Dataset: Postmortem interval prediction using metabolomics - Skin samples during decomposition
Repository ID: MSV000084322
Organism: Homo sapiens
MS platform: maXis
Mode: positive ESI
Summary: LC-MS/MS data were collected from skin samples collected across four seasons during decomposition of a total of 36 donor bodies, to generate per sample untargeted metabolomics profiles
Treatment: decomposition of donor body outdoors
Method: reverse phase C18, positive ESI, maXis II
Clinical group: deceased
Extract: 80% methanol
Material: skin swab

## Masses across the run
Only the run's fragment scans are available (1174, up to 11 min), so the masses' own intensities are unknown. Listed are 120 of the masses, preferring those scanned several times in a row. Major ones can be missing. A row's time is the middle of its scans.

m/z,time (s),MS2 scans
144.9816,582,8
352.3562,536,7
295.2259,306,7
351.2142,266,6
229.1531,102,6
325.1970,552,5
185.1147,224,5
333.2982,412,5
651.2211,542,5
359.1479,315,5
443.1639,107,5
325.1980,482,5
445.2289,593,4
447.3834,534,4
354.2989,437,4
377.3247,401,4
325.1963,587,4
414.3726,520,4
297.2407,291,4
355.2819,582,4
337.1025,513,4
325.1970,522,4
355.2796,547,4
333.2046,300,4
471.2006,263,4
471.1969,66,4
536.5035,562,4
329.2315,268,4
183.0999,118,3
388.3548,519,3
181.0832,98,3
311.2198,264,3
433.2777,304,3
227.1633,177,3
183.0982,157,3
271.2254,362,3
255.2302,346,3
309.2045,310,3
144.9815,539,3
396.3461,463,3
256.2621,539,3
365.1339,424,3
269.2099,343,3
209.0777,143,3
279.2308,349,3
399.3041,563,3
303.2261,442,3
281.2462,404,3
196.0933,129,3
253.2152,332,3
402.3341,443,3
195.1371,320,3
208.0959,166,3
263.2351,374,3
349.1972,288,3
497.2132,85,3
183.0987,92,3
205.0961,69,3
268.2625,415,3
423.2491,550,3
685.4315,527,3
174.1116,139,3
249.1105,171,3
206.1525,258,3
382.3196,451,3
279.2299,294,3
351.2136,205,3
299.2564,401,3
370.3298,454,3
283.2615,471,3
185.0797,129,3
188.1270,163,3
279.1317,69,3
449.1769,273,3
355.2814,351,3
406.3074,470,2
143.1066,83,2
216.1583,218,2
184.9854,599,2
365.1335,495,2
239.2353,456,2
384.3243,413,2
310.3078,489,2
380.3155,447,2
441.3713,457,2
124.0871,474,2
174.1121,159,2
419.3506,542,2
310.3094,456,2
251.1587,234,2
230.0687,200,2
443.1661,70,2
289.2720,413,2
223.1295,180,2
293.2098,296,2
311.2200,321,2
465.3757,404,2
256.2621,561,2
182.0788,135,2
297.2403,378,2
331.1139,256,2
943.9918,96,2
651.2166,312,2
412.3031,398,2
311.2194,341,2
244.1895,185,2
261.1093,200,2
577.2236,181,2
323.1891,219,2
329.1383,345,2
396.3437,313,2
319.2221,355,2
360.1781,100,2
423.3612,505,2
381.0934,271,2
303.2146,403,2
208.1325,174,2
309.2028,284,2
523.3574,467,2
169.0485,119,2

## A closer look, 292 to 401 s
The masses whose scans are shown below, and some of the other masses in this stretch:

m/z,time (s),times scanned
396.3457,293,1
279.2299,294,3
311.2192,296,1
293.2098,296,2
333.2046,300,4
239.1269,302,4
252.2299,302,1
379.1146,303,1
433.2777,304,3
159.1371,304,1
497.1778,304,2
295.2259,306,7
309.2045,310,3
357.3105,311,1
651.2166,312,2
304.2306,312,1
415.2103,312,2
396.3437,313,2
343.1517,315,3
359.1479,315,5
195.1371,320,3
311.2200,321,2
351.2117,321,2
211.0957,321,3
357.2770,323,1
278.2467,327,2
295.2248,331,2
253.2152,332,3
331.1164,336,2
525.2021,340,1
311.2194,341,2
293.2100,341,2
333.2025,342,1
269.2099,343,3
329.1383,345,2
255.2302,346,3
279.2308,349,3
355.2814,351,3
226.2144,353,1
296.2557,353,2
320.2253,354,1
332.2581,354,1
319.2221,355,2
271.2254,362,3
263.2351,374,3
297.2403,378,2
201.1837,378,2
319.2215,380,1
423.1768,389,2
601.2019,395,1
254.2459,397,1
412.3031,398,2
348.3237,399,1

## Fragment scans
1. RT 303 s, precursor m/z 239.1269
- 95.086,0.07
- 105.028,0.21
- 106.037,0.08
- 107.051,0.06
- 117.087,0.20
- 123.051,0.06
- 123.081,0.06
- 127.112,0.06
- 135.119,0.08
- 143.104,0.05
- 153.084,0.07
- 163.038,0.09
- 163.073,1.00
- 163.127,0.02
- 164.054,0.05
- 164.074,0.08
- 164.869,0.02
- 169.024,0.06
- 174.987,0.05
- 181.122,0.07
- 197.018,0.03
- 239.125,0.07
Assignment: Ion formula C13H19O4+; adduct and structure open. A better scan would help confirm this. Much of the strong signal is not assigned to this ion.

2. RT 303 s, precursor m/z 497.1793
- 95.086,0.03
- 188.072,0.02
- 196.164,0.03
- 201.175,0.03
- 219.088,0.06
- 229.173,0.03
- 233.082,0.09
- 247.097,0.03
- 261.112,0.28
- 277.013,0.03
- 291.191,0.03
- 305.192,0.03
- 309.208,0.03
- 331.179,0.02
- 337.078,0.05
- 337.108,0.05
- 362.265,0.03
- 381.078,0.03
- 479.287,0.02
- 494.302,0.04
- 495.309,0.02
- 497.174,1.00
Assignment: Ion C25H30NaO9+, likely [M+Na]+ of C25H30O9; structure open. Confidence 0.86. Class: Benzene and substituted derivatives. A better scan would help confirm this.
Peak assignments:
95.086 C7H11+
219.088 C9H15O6+
233.082 C13H13O4+
247.097 C14H15O4+
305.192 C22H25O+
497.174 C25H30NaO9+ (precursor)

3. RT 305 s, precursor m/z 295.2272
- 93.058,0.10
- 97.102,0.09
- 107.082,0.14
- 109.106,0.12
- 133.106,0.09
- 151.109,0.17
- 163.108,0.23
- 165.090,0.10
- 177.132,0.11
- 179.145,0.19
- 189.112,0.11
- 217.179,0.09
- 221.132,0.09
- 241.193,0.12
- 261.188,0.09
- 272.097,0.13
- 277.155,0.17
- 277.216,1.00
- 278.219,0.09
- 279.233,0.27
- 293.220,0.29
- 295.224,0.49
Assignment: Best ion formula, uncertain: C18H31O3+.

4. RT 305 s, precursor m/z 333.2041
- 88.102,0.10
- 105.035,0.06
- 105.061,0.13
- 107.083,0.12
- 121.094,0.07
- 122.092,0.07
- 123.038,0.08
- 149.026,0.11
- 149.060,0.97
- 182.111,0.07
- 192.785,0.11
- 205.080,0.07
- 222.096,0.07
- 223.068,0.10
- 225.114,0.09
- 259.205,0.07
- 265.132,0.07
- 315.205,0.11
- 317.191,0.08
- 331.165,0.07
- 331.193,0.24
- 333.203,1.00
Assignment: Best ion formula, uncertain: C20H29O4+.

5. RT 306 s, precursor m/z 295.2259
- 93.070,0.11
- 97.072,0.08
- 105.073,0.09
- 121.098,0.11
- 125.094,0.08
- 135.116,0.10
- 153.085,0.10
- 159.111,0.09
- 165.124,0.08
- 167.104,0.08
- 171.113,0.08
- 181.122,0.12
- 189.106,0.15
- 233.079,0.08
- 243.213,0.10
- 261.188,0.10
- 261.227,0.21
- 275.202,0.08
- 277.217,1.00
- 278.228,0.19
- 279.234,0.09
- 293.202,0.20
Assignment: Best ion formula, uncertain: C18H31O3+. Confidence 0.87.
Peak assignments:
93.070 C7H9+
135.116 C10H15+
181.122 C11H17O2+
277.217 C18H29O2+

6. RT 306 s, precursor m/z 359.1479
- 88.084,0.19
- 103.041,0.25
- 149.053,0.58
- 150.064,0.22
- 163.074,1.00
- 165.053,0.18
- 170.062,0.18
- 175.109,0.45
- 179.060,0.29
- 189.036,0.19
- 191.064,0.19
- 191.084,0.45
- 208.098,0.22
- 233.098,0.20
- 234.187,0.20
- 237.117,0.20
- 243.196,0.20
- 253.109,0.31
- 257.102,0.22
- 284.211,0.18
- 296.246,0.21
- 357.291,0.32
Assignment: Ion formula C20H23O6+; adduct and structure open. A better scan would help confirm this. Much of the strong signal is not assigned to this ion.

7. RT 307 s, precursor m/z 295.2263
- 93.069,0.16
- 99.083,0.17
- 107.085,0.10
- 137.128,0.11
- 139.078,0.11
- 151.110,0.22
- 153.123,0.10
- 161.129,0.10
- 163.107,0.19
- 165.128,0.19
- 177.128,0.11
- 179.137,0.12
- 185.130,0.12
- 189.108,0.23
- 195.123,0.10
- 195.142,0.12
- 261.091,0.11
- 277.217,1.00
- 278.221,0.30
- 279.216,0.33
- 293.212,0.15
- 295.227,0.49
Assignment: Ion C18H31O3+, likely [M+H]+ of C18H30O3; structure open.

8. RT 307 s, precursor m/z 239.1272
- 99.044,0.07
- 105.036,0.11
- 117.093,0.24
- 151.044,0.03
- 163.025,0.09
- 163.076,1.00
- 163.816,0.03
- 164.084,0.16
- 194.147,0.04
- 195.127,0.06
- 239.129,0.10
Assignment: Ion C13H19O4+, likely [M+H]+ of C13H18O4; structure open. Confidence 0.93. Class: Benzene and substituted derivatives. A better scan would help confirm this.
Peak assignments:
99.044 C5H7O2+
163.076 C10H11O2+
239.129 C13H19O4+ (precursor)

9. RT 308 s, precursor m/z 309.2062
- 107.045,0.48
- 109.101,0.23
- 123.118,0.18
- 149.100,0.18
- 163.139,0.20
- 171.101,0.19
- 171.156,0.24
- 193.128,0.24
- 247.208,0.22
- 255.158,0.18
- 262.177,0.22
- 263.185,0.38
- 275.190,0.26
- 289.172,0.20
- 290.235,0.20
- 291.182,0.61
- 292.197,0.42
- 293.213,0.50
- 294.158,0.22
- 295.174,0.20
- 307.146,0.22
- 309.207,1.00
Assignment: Best ion formula, uncertain: C18H29O4+. A better scan would help confirm this. Much of the strong signal is not assigned to this ion.

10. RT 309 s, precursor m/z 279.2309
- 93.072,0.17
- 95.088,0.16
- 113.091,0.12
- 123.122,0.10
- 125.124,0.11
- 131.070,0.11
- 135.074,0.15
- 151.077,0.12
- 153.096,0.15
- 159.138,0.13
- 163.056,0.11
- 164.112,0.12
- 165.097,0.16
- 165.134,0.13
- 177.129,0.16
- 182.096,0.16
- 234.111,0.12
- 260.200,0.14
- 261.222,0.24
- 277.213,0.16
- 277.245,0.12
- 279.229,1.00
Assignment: Best ion formula, uncertain: C18H31O2+.

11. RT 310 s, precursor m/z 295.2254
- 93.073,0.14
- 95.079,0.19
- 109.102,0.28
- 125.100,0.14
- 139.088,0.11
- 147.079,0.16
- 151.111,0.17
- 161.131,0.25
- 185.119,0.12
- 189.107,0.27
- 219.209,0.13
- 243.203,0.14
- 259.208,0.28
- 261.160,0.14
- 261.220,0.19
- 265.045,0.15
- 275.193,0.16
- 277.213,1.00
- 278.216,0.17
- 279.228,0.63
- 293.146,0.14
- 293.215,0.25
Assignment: Best ion formula, uncertain: C18H31O3+.

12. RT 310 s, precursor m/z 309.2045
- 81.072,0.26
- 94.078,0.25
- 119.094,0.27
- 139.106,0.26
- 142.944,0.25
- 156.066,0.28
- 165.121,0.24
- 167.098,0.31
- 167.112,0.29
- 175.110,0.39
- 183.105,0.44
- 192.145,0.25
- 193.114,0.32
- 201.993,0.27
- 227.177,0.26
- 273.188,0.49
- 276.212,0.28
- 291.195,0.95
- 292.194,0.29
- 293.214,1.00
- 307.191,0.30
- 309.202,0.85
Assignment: Best ion formula, uncertain: C18H29O4+. Much of the strong signal is not assigned to this ion.

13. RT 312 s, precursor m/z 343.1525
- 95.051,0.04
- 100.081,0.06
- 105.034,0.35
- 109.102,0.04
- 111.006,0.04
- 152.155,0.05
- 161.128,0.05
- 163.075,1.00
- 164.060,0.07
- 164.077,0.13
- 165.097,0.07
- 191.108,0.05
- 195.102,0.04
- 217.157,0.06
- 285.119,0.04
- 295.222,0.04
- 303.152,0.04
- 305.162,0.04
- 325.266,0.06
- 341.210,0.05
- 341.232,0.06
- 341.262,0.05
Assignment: [M+H]+ of C20H22O5; probably Di(propylene glycol) dibenzoate, CC(COCC(C)OC(=O)c1ccccc1)OC(=O)c1ccccc1 or a near isomer. Confidence 0.75. Class: Benzene and substituted derivatives.
Structure candidates for C20H22O5 [M+H]+, most likely first:
0.48 Di(propylene glycol) dibenzoate, CC(COCC(C)OC(=O)c1ccccc1)OC(=O)c1ccccc1
0.08 3-(3-benzoyloxypropoxy)propyl benzoate, O=C(OCCCOCCCOC(=O)c1ccccc1)c1ccccc1
0.07 2-(2-benzoyloxypropoxy)propyl benzoate, CC(COC(=O)c1ccccc1)OCC(C)OC(=O)c1ccccc1
0.37 other
Peak assignments:
105.034 C7H5O+
111.006 C5H3O3+
163.075 C10H11O2+
191.108 C12H15O2+

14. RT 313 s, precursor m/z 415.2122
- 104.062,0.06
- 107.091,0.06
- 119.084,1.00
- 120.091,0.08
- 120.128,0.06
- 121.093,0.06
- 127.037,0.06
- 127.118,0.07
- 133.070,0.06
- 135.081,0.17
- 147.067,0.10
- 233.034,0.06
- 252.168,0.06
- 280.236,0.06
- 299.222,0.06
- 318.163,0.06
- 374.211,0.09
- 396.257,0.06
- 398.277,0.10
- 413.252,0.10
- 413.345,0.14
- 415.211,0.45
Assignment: Best ion formula, uncertain: C24H31O6+. Confidence 0.63.
Peak assignments:
119.084 C9H11+
127.037 C6H7O3+
135.081 C9H11O+
147.067 C6H11O4+
415.211 C24H31O6+ (precursor)

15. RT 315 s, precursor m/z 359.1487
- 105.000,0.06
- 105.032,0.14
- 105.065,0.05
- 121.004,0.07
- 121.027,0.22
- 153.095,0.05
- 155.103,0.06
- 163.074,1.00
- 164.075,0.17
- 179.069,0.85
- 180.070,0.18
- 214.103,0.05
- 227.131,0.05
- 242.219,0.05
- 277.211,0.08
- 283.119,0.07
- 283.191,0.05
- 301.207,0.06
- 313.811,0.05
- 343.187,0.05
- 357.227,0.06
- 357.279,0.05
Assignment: Ion C20H23O6+, likely [M+H]+ of C20H22O6; structure open. A better scan would help confirm this. Confidence 0.76.
Peak assignments:
105.032 C7H5O+
121.027 C7H5O2+
163.074 C10H11O2+
179.069 C10H11O3+
283.119 C14H19O6+

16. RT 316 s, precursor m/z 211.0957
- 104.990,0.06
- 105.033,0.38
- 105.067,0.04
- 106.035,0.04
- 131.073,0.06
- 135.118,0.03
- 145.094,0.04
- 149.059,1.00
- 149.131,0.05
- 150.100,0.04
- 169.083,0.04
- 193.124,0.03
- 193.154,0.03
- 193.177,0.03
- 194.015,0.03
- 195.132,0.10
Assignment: Likely 2-(2-Hydroxyethoxy)ethyl benzoate, O=C(OCCOCCO)c1ccccc1 (C11H14O4, [M+H]+). Confidence 0.77. Class: Benzene and substituted derivatives. A better scan would help confirm this.
Structure candidates for C11H14O4 [M+H]+, most likely first:
0.77 2-(2-Hydroxyethoxy)ethyl benzoate, O=C(OCCOCCO)c1ccccc1
0.23 other
Peak assignments:
105.033 C7H5O+ benzoyl
149.059 C9H9O2+ (*CCOC(=O)c1ccccc1)

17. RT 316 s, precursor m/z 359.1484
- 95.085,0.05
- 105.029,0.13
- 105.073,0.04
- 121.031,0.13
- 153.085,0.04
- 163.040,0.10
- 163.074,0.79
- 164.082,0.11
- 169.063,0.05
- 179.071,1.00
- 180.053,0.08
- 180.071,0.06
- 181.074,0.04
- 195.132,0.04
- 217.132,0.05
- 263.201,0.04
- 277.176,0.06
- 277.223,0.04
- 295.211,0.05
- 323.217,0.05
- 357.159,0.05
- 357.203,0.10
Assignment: Ion C20H23O6+, likely [M+H]+ of C20H22O6; structure open. A better scan would help confirm this. Confidence 0.72.
Peak assignments:
95.085 C7H11+
163.040 C9H7O3+
163.074 C10H11O2+
179.071 C10H11O3+

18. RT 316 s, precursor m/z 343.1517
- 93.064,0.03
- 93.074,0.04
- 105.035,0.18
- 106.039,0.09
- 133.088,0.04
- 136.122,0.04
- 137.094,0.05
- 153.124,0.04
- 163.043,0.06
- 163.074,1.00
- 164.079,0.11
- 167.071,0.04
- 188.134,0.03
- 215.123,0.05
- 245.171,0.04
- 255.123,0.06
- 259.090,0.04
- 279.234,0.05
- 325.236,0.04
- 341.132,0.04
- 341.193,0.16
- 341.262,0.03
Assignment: Best ion formula, uncertain: C20H23O5+. Much of the strong signal is not assigned to this ion.

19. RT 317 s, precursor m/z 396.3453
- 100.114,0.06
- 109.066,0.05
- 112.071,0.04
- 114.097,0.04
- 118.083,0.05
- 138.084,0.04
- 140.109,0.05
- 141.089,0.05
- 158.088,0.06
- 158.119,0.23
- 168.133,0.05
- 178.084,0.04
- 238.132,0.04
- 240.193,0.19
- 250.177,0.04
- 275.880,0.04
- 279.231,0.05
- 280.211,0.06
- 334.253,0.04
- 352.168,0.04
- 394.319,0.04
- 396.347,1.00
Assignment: Best ion formula, uncertain: C24H46NO3+.

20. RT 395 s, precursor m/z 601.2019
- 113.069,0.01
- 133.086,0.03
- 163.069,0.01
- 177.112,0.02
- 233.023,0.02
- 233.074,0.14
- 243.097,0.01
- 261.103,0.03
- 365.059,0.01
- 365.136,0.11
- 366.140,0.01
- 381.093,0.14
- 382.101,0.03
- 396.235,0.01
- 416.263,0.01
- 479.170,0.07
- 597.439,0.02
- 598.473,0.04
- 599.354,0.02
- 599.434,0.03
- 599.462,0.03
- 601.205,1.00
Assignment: Ion C32H34NaO10+, likely [M+Na]+ of C32H34O10; structure open. Another ion of the same compound would help confirm this. Confidence 0.78.
Peak assignments:
133.086 C6H13O3+
177.112 C8H17O4+
243.097 C13H16NaO3+
601.205 C32H34NaO10+ (precursor)

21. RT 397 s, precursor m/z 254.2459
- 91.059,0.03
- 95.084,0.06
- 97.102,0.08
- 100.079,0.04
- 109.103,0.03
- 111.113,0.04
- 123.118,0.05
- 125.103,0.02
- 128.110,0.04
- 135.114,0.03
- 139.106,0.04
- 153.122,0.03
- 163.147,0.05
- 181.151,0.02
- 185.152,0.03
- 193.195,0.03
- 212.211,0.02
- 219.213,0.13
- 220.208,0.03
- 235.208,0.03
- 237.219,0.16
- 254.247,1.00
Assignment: Best ion formula, uncertain: C16H32NO+.

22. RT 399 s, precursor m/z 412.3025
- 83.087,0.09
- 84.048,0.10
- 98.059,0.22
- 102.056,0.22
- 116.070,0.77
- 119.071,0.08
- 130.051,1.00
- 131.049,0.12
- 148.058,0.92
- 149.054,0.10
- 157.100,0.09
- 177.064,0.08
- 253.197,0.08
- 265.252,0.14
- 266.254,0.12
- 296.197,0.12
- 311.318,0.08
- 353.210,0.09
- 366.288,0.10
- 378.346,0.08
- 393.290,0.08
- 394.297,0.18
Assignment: By mass alone: 116.070 C5H10NO2+, 102.056 C4H8NO2+, 83.087 C6H11+. Formula: undetermined. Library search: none.

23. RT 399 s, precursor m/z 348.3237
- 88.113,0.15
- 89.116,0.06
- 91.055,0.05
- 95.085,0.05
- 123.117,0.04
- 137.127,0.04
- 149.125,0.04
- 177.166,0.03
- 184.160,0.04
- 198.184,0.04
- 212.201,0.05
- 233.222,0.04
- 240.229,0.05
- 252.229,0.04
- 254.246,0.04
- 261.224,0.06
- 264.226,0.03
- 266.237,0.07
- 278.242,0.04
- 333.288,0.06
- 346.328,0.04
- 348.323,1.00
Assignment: Best ion formula, uncertain: C23H42NO+.

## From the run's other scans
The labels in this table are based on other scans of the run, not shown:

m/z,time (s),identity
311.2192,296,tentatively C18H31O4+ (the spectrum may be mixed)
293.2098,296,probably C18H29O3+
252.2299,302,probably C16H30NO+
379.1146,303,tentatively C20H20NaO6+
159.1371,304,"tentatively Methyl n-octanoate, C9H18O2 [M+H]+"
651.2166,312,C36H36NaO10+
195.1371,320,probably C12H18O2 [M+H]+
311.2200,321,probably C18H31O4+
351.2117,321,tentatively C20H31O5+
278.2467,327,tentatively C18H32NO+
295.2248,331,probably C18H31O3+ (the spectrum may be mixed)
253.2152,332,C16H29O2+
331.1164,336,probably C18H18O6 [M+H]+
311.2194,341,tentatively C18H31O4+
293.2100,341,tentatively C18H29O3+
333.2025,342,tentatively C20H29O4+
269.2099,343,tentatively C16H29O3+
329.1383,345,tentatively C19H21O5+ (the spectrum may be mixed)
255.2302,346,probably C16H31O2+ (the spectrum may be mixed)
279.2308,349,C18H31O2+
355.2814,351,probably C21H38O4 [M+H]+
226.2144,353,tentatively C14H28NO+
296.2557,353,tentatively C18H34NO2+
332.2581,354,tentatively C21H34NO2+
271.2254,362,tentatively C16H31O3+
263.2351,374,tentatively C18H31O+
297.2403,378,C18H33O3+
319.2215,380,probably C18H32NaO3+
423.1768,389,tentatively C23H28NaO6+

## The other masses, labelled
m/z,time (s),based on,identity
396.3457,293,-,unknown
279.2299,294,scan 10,tentatively C18H31O2+
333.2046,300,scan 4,tentatively C20H29O4+
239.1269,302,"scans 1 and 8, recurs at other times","probably C13H18O4 [M+H]+ (perhaps background, or a peak's tail)"
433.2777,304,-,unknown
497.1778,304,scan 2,probably C25H30O9 [M+Na]+
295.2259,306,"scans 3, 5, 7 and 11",probably C18H30O3 [M+H]+
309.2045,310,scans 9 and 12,tentatively C18H29O4+ (the spectrum may be mixed)
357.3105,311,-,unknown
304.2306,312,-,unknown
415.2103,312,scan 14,tentatively C24H31O6+
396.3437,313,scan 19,tentatively C24H46NO3+
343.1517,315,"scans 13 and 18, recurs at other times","likely Di(propylene glycol) dibenzoate or an isomer, C20H22O5 [M+H]+, usually a lab contaminant (perhaps background, or a peak's tail)"
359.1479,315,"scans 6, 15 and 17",probably C20H22O6 [M+H]+
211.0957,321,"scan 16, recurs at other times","likely 2-(2-Hydroxyethoxy)ethyl benzoate, C11H14O4 [M+H]+, usually a lab contaminant (perhaps background, or a peak's tail)"
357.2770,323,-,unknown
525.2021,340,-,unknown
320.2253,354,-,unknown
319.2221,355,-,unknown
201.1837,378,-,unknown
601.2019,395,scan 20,probably C32H34O10 [M+Na]+
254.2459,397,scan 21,tentatively C16H32NO+
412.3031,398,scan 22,unknown
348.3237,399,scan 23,tentatively C23H42NO+